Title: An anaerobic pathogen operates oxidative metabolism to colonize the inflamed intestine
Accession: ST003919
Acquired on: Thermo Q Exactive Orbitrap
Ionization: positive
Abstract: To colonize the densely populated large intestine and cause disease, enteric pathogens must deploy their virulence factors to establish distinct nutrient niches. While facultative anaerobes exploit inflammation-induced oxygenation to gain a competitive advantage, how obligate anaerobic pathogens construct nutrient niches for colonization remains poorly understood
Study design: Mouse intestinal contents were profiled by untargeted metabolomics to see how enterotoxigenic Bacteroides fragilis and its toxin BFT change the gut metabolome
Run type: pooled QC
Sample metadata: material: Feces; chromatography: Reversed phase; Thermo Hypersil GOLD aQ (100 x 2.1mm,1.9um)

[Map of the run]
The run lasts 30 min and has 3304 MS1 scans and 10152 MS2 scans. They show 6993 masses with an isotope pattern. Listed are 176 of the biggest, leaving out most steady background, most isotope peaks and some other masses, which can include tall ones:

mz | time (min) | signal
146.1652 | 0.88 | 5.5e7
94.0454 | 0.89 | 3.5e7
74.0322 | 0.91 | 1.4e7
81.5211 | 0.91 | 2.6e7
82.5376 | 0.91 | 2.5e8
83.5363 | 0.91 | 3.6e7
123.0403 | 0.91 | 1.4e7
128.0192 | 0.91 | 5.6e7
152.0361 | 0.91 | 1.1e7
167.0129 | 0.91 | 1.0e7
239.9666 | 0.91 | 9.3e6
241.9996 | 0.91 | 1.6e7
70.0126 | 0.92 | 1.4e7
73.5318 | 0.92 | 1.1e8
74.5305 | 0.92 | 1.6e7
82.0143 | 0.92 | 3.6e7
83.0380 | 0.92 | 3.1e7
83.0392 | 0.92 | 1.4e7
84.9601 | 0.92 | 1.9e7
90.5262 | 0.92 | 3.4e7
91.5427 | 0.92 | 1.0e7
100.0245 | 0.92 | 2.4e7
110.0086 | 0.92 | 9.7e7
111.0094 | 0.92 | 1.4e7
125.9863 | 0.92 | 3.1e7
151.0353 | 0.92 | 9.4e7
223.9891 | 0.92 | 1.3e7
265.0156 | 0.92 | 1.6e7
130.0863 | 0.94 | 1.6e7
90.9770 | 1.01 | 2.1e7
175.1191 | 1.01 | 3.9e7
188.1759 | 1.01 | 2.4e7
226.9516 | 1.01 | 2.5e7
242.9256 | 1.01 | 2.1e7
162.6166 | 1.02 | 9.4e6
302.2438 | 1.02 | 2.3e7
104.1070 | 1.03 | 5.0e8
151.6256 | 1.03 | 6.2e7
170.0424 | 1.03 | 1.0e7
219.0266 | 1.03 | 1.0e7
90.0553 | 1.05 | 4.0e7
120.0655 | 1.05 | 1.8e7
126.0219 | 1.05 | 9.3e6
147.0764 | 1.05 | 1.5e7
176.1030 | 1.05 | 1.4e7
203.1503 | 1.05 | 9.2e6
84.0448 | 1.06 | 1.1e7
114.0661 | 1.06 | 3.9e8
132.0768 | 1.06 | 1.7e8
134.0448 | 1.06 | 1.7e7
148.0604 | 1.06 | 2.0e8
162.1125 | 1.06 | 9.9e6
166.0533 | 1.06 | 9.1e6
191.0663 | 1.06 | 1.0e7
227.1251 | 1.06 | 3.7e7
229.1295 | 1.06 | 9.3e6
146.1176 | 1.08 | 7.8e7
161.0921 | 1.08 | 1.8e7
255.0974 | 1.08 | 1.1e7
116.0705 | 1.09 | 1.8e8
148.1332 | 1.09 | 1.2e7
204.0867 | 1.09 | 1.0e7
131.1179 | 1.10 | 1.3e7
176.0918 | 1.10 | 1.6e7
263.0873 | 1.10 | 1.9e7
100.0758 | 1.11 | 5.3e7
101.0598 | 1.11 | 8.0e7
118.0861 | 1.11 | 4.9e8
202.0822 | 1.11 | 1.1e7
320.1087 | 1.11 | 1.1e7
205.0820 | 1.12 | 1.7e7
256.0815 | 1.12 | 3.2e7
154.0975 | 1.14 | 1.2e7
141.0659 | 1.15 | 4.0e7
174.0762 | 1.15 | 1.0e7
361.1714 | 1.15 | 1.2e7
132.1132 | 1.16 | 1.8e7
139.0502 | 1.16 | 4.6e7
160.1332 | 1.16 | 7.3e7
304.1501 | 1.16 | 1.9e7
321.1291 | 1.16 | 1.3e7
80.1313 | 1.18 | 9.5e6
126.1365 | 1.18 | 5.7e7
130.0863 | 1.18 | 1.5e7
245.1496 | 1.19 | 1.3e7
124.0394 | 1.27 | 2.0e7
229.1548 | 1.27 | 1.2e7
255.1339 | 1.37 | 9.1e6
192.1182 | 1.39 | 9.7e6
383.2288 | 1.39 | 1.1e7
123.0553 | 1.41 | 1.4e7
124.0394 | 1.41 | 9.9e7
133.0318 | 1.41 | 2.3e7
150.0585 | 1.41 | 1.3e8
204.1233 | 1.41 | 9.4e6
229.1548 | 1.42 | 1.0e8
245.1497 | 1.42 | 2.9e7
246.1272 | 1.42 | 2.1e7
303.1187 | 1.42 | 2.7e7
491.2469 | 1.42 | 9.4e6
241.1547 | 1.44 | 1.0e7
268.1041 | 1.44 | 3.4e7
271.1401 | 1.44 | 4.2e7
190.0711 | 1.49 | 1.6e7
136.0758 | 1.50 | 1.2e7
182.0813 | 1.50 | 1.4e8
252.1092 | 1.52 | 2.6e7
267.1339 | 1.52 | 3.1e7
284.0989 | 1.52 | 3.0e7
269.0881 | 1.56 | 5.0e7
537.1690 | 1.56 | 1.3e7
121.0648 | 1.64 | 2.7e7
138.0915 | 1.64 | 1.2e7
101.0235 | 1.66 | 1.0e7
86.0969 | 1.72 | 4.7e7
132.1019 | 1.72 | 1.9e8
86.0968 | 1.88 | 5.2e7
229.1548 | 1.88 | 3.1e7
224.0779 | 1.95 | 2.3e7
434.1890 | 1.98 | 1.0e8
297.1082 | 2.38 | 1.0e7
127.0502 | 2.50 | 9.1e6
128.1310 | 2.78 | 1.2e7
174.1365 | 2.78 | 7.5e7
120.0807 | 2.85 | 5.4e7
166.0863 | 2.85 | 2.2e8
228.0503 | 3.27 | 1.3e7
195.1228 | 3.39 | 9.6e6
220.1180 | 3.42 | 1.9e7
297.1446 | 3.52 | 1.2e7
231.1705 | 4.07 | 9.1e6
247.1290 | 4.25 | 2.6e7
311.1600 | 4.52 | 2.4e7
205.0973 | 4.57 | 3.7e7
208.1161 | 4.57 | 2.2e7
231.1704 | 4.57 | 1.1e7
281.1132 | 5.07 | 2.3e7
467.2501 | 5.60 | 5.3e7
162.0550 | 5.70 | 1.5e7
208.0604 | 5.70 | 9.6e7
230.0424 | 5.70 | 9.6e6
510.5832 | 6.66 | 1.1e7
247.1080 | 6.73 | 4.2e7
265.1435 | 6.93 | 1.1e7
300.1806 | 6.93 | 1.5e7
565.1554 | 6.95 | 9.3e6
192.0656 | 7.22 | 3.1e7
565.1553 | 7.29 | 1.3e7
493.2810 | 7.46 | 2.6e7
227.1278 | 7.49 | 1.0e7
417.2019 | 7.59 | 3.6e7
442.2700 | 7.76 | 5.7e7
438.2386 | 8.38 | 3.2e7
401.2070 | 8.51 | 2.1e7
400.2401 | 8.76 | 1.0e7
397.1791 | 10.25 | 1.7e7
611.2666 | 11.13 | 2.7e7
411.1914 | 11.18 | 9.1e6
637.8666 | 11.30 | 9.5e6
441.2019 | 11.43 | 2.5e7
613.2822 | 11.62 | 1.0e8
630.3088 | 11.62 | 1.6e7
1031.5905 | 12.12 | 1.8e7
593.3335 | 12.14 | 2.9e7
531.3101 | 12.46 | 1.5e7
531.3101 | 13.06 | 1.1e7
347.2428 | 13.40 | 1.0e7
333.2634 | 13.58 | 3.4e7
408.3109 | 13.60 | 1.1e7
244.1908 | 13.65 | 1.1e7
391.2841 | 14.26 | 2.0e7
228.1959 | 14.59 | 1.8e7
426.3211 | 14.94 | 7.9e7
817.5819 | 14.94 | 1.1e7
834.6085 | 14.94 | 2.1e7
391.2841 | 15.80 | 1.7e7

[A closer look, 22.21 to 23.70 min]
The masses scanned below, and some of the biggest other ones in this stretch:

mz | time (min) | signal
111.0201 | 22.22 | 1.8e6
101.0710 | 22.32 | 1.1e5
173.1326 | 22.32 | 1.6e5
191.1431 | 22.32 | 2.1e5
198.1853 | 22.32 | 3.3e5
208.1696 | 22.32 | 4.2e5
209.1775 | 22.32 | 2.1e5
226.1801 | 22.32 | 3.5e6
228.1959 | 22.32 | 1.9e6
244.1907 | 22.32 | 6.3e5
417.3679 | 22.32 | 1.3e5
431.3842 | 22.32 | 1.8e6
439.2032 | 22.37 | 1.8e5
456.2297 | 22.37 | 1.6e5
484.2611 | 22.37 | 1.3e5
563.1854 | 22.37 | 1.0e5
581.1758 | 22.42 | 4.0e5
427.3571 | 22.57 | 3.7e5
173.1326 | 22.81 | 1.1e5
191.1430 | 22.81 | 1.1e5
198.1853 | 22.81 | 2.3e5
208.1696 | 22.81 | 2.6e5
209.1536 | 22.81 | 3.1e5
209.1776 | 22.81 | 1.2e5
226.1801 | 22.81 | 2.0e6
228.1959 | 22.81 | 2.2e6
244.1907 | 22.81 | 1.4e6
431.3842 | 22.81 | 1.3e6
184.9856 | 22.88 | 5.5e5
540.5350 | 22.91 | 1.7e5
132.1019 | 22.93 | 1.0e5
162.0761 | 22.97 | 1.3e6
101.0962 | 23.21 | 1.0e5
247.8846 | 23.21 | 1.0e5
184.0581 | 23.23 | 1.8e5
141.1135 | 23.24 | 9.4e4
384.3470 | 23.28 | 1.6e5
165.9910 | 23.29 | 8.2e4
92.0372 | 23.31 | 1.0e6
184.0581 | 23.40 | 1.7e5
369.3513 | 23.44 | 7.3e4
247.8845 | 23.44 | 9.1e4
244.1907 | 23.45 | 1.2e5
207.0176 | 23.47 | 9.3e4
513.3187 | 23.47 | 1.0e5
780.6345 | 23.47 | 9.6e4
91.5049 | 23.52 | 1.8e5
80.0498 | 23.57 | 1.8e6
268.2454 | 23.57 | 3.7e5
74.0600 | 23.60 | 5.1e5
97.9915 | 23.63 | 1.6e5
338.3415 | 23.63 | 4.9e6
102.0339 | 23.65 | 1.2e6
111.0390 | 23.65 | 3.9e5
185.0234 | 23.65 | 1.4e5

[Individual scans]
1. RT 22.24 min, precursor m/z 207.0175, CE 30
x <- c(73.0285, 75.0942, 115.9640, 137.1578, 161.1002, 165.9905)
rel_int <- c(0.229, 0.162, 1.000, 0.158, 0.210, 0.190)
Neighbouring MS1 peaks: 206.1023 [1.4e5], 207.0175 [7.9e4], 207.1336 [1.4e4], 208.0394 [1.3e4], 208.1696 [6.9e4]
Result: Likely inorganic or metal-containing ion. This scan alone may not settle the call.

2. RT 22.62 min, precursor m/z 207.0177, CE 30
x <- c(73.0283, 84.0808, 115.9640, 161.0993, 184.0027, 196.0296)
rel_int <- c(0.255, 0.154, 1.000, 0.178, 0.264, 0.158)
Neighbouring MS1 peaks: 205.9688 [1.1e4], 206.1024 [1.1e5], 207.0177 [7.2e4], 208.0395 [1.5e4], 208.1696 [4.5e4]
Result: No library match. No confident formula. By mass alone: 73.0283 C3H5O2+.

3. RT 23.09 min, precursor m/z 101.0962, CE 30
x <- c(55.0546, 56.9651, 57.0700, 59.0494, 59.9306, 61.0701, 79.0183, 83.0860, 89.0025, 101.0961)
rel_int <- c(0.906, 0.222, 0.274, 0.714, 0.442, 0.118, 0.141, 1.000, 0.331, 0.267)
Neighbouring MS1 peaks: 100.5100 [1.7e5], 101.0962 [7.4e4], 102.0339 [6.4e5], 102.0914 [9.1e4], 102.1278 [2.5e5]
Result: C6H13O+; most likely C6H12O as [M+H]+. No structure assigned. The spectrum may be mixed.
Fragment ions:
  55.0546 C4H7+ (loss of C2H6O)
  57.0700 C4H9+ (loss of C2H4O)
  59.0494 C3H7O+ (loss of C3H6)
  83.0860 C6H11+ (loss of H2O)
  101.0961 precursor
Chance of each structure for C6H12O [M+H]+:
  Methyl isobutyl ketone, CC(=O)CC(C)C, p=0.34
  3-Hexen-1-ol, CCC=CCCO, p=0.03
  Ethyl isopropyl ketone, CCC(=O)C(C)C, p=0.03
  none of these, p=0.60

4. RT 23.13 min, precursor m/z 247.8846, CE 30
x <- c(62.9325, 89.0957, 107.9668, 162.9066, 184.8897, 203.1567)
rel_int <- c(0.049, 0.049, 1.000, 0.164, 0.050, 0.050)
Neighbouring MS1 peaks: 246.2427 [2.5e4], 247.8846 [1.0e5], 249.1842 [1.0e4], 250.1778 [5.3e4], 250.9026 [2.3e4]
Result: Likely inorganic or metal-containing ion. This scan alone may not settle the call.

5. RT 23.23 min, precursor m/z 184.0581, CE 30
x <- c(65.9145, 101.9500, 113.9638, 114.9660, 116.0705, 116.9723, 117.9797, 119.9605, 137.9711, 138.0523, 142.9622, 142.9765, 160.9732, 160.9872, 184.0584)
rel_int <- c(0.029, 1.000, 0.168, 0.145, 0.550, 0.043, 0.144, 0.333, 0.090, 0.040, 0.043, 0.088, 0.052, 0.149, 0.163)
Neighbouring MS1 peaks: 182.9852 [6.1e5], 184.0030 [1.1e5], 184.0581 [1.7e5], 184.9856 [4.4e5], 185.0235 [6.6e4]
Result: Likely inorganic or metal-containing ion.

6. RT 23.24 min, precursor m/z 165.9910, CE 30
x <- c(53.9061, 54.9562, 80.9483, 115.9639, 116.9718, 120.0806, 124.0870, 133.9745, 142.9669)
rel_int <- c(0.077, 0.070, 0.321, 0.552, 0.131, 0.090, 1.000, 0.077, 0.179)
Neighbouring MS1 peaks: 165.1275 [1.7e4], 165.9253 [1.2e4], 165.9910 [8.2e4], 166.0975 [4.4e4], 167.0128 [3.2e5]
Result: Likely inorganic or metal-containing ion.

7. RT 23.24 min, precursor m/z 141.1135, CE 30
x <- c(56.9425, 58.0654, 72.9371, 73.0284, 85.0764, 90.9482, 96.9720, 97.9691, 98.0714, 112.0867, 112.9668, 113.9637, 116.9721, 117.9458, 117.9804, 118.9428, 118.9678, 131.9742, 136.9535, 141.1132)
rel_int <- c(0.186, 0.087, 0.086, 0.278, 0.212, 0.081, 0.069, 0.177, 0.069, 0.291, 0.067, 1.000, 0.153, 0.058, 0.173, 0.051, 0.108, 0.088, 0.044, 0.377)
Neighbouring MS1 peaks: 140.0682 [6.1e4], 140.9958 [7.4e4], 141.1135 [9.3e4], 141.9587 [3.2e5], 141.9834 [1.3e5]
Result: Composition C6H13N4+; not identified further. Much of the strong signal is not assigned to this ion. The spectrum may be mixed.

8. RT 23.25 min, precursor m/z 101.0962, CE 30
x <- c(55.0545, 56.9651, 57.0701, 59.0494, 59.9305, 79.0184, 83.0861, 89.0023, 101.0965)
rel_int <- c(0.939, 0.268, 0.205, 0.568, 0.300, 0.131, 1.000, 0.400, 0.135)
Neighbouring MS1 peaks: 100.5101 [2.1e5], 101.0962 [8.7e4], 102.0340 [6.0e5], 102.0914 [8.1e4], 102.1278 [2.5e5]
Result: C6H13O+; most likely C6H12O as [M+H]+. No structure assigned. The spectrum may be mixed.
Fragment ions:
  55.0545 C4H7+ (loss of C2H6O)
  57.0701 C4H9+ (loss of C2H4O)
  59.0494 C3H7O+ (loss of C3H6)
  83.0861 C6H11+ (loss of H2O)
  101.0965 precursor
Chance of each structure for C6H12O [M+H]+:
  Methyl isobutyl ketone, CC(=O)CC(C)C, p=0.34
  3-Hexen-1-ol, CCC=CCCO, p=0.03
  Ethyl isopropyl ketone, CCC(=O)C(C)C, p=0.03
  none of these, p=0.60

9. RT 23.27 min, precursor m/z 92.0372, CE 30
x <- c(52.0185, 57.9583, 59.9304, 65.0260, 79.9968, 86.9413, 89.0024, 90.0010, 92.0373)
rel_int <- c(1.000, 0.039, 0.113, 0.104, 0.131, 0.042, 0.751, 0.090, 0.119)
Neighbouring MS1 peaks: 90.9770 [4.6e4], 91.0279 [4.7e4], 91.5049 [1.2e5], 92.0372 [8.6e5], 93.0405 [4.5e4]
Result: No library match. No confident formula. Neutral losses: HCN to 65.0260. By mass alone: 52.0185 C3H2N+.

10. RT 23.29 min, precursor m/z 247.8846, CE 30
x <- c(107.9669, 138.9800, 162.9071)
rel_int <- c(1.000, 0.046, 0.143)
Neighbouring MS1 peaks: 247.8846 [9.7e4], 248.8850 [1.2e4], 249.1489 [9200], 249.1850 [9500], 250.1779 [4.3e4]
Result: Likely inorganic or metal-containing ion. This scan alone may not settle the call.

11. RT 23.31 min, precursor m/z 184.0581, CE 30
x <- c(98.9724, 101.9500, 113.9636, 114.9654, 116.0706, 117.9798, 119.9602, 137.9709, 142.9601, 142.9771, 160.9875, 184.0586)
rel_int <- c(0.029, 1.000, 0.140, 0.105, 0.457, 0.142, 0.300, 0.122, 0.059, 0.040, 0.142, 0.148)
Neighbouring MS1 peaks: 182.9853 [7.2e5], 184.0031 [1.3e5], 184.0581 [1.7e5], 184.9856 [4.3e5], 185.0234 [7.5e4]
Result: Likely inorganic or metal-containing ion. The spectrum may be mixed.

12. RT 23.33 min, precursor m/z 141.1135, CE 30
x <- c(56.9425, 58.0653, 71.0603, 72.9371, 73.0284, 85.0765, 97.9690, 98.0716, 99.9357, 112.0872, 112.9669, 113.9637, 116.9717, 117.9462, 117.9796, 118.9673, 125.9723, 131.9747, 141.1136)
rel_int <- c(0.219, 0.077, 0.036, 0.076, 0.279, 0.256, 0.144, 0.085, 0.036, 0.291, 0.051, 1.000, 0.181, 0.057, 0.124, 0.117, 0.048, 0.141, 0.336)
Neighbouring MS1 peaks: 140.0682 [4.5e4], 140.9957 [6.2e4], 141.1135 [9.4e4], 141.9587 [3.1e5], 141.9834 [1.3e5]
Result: Composition C6H13N4+; not identified further. Much of the strong signal is not assigned to this ion. The spectrum may be mixed.

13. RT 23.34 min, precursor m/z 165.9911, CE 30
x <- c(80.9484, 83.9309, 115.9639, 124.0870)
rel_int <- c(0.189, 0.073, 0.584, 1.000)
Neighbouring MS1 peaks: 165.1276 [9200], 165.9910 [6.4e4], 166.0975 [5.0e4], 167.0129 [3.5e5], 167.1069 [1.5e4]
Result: Likely inorganic or metal-containing ion.

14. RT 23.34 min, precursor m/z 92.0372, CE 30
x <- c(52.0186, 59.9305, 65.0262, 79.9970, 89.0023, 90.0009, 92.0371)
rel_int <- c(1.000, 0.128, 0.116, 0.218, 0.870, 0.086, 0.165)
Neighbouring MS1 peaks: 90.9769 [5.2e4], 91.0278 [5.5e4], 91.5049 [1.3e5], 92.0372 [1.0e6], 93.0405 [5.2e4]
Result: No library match. No confident formula. Neutral losses: HCN to 65.0262. By mass alone: 52.0186 C3H2N+.

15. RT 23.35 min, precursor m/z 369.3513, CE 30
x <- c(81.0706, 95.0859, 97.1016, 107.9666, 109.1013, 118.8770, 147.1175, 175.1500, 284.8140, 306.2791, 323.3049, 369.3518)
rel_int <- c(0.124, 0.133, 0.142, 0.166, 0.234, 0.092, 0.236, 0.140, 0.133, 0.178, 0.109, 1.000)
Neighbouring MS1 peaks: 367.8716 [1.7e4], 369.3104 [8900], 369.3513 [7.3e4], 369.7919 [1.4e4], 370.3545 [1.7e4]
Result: Best ion formula, uncertain: C27H45+.
Fragment ions:
  81.0706 C6H9+
  95.0859 C7H11+
  97.1016 C7H13+
  109.1013 C8H13+
  147.1175 C11H15+
  369.3518 precursor
Chance of each structure for C27H44 [M+H]+:
  CC(C)CCCC(C)C1CCC2C3=CCC4CCCCC4(C)C3=CCC21C, p=0.12
  none of these, p=0.88

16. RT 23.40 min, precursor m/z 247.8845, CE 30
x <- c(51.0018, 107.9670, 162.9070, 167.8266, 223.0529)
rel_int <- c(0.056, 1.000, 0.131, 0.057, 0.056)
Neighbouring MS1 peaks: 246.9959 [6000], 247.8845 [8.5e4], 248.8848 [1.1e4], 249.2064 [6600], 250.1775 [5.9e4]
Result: Likely inorganic or metal-containing ion.

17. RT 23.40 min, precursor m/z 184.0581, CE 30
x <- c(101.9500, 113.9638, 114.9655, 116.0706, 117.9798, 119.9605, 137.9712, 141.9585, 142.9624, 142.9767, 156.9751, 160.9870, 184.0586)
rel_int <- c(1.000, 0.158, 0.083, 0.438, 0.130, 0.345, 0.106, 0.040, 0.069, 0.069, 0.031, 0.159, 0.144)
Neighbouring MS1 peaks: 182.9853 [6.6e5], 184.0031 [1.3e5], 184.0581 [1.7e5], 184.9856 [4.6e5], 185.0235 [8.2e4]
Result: Likely inorganic or metal-containing ion. The spectrum may be mixed.

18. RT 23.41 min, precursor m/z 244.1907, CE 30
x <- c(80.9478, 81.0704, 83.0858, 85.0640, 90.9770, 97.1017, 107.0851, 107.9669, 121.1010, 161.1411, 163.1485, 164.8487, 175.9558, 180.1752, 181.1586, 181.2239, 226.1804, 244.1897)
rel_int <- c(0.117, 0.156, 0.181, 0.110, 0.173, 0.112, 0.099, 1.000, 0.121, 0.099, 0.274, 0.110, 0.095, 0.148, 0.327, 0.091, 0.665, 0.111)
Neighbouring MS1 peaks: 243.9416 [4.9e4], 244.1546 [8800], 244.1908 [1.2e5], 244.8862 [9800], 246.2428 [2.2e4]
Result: C13H26NO3+; most likely C13H25NO3 as [M+H]+. No structure assigned.
Fragment ions:
  81.0704 C6H9+
  83.0858 C6H11+
  85.0640 C5H9O+
  97.1017 C7H13+
  107.0851 C8H11+
  121.1010 C9H13+
  163.1485 C12H19+
  180.1752 C12H22N+ (loss of CH2O2 + H2O)
  181.1586 C12H21O+ (loss of CH5NO2)
  226.1804 C13H24NO2+ (loss of H2O)
  244.1897 precursor
Chance of each structure for C13H25NO3 [M+H]+:
  13-amino-13-oxotridecanoic acid, NC(=O)CCCCCCCCCCCC(=O)O (in silico), p=0.12
  none of these, p=0.88

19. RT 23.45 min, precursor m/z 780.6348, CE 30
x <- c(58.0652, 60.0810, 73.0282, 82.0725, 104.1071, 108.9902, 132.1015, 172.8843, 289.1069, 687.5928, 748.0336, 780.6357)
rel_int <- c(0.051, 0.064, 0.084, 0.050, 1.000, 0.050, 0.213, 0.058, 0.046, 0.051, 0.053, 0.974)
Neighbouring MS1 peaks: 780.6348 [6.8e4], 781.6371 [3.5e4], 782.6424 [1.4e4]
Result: C46H86NO8+; most likely C46H86NO8 as [M]+. No structure assigned. Likely class: Glycerolipids.
Fragment ions:
  58.0652 C3H8N+
  60.0810 C3H10N+
  73.0282 C3H5O2+
  104.1071 C5H14NO+
  132.1015 C6H14NO2+
  289.1069 C16H17O5+
  687.5928 C44H79O5+ (loss of C2H7NO3)
  780.6357 precursor

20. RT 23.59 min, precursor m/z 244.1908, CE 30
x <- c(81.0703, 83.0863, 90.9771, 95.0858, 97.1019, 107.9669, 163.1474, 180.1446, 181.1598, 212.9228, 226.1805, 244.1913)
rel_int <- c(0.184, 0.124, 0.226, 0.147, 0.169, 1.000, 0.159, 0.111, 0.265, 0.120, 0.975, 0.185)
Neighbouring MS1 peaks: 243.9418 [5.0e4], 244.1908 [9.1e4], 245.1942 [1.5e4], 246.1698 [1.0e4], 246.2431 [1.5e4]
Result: C13H26NO3+; most likely C13H25NO3 as [M+H]+. No structure assigned. This scan alone may not settle the call.
Fragment ions:
  81.0703 C6H9+
  83.0863 C6H11+
  95.0858 C7H11+
  97.1019 C7H13+
  163.1474 C12H19+
  181.1598 C12H21O+ (loss of CH5NO2)
  226.1805 C13H24NO2+ (loss of H2O)
  244.1913 precursor
Chance of each structure for C13H25NO3 [M+H]+:
  13-amino-13-oxotridecanoic acid, NC(=O)CCCCCCCCCCCC(=O)O (in silico), p=0.12
  N-Undecanoylglycine, CCCCCCCCCCC(=O)NCC(=O)O, p=0.04
  none of these, p=0.84

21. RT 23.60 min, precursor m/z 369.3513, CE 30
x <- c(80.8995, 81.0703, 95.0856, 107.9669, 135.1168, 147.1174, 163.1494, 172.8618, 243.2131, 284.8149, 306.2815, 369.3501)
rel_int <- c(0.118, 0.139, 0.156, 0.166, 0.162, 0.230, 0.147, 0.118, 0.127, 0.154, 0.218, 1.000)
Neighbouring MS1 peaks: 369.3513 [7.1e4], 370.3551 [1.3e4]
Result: Composition C27H45+; not identified further. This scan alone may not settle the call.

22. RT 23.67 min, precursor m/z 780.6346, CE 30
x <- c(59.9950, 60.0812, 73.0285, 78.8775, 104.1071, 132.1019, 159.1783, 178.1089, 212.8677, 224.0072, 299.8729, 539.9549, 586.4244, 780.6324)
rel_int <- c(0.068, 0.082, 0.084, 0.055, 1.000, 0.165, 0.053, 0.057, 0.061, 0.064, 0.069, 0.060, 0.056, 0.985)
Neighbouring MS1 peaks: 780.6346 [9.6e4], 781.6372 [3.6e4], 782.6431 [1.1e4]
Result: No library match. No confident formula. By mass alone: 132.1019 C6H14NO2+, 104.1071 C5H14NO+, 73.0285 C3H5O2+, 60.0812 C3H10N+. Possible markers: 104.1071 (choline).

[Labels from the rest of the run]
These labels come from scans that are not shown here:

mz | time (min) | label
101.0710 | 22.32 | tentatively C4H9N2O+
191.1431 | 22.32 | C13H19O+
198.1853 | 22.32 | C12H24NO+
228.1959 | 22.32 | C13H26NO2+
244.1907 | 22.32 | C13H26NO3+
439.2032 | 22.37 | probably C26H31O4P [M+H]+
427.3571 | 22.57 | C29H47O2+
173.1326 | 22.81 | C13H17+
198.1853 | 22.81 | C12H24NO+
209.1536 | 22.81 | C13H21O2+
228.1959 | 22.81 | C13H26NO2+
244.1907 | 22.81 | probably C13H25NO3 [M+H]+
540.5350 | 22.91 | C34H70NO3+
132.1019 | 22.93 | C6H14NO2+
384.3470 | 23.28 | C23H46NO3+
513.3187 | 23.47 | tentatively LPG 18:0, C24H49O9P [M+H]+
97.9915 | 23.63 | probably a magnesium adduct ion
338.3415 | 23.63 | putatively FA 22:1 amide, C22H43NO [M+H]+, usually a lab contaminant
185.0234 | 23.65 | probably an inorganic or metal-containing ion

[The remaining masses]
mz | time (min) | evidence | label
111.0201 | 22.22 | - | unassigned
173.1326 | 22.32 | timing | probably [M+H-H2O]+ of the molecule that gives 191.1431 (C13H18O)
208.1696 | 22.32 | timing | probably [M+H-2H2O]+ of the molecule that gives 244.1907 (C13H25NO3)
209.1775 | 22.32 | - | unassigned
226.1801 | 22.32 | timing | probably [M+H-H2O]+ of the molecule that gives 244.1907 (C13H25NO3)
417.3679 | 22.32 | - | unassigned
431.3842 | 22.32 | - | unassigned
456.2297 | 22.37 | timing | probably [M+NH4]+ of the molecule that gives 439.2032 (C26H31O4P)
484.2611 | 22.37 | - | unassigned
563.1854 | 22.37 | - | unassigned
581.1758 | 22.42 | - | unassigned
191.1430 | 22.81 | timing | probably [M+H-H2O]+ of the molecule that gives 209.1536 (C13H20O2)
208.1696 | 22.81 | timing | probably [M+H-2H2O]+ of the molecule that gives 244.1907 (C13H25NO3)
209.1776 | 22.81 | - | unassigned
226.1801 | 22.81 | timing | probably [M+H-H2O]+ of the molecule that gives 244.1907 (C13H25NO3)
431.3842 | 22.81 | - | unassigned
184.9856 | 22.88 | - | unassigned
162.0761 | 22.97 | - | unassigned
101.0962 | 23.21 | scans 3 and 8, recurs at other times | probably C6H12O [M+H]+ (the spectrum may be mixed) (perhaps background, or a peak's tail)
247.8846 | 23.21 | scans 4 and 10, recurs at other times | probably an inorganic or metal-containing ion (perhaps background, or a peak's tail)
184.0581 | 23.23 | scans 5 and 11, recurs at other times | probably an inorganic or metal-containing ion (perhaps background, or a peak's tail)
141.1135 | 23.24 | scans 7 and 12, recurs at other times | probably C6H13N4+ (the spectrum may be mixed) (perhaps background, or a peak's tail)
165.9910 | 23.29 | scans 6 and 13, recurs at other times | probably an inorganic or metal-containing ion (perhaps background, or a peak's tail)
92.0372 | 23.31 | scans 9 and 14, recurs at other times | unassigned (perhaps background, or a peak's tail)
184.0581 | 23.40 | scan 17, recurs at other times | probably an inorganic or metal-containing ion (perhaps background, or a peak's tail)
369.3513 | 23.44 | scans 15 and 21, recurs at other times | tentatively C27H45+ (perhaps background, or a peak's tail)
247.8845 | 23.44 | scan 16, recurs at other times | probably an inorganic or metal-containing ion (perhaps background, or a peak's tail)
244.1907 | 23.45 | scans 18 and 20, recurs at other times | probably C13H25NO3 [M+H]+ (perhaps background, or a peak's tail)
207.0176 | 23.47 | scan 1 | probably an inorganic or metal-containing ion
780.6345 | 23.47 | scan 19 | probably C46H86NO8 [M]+
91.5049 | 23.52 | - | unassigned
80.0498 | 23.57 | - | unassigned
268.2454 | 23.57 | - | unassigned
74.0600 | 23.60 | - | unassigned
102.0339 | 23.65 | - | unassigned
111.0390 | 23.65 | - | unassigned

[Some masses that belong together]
- At 22.32 min, 3 masses probably come from one molecule, C13H25NO3: 244.1907 [M+H]+, 226.1801 [M+H-H2O]+ and 208.1696 [M+H-2H2O]+.
- At 22.32 min, 2 masses probably come from one molecule, C13H18O: 191.1431 [M+H]+ and 173.1326 [M+H-H2O]+.
- At 22.37 min, 2 masses probably come from one molecule, C26H31O4P: 439.2032 [M+H]+ and 456.2297 [M+NH4]+.
- At 22.81 min, 3 masses probably come from one molecule, C13H25NO3: 244.1907 [M+H]+, 226.1801 [M+H-H2O]+ and 208.1696 [M+H-2H2O]+.
- At 22.81 min, 2 masses probably come from one molecule, C13H20O2: 209.1536 [M+H]+ and 191.1430 [M+H-H2O]+.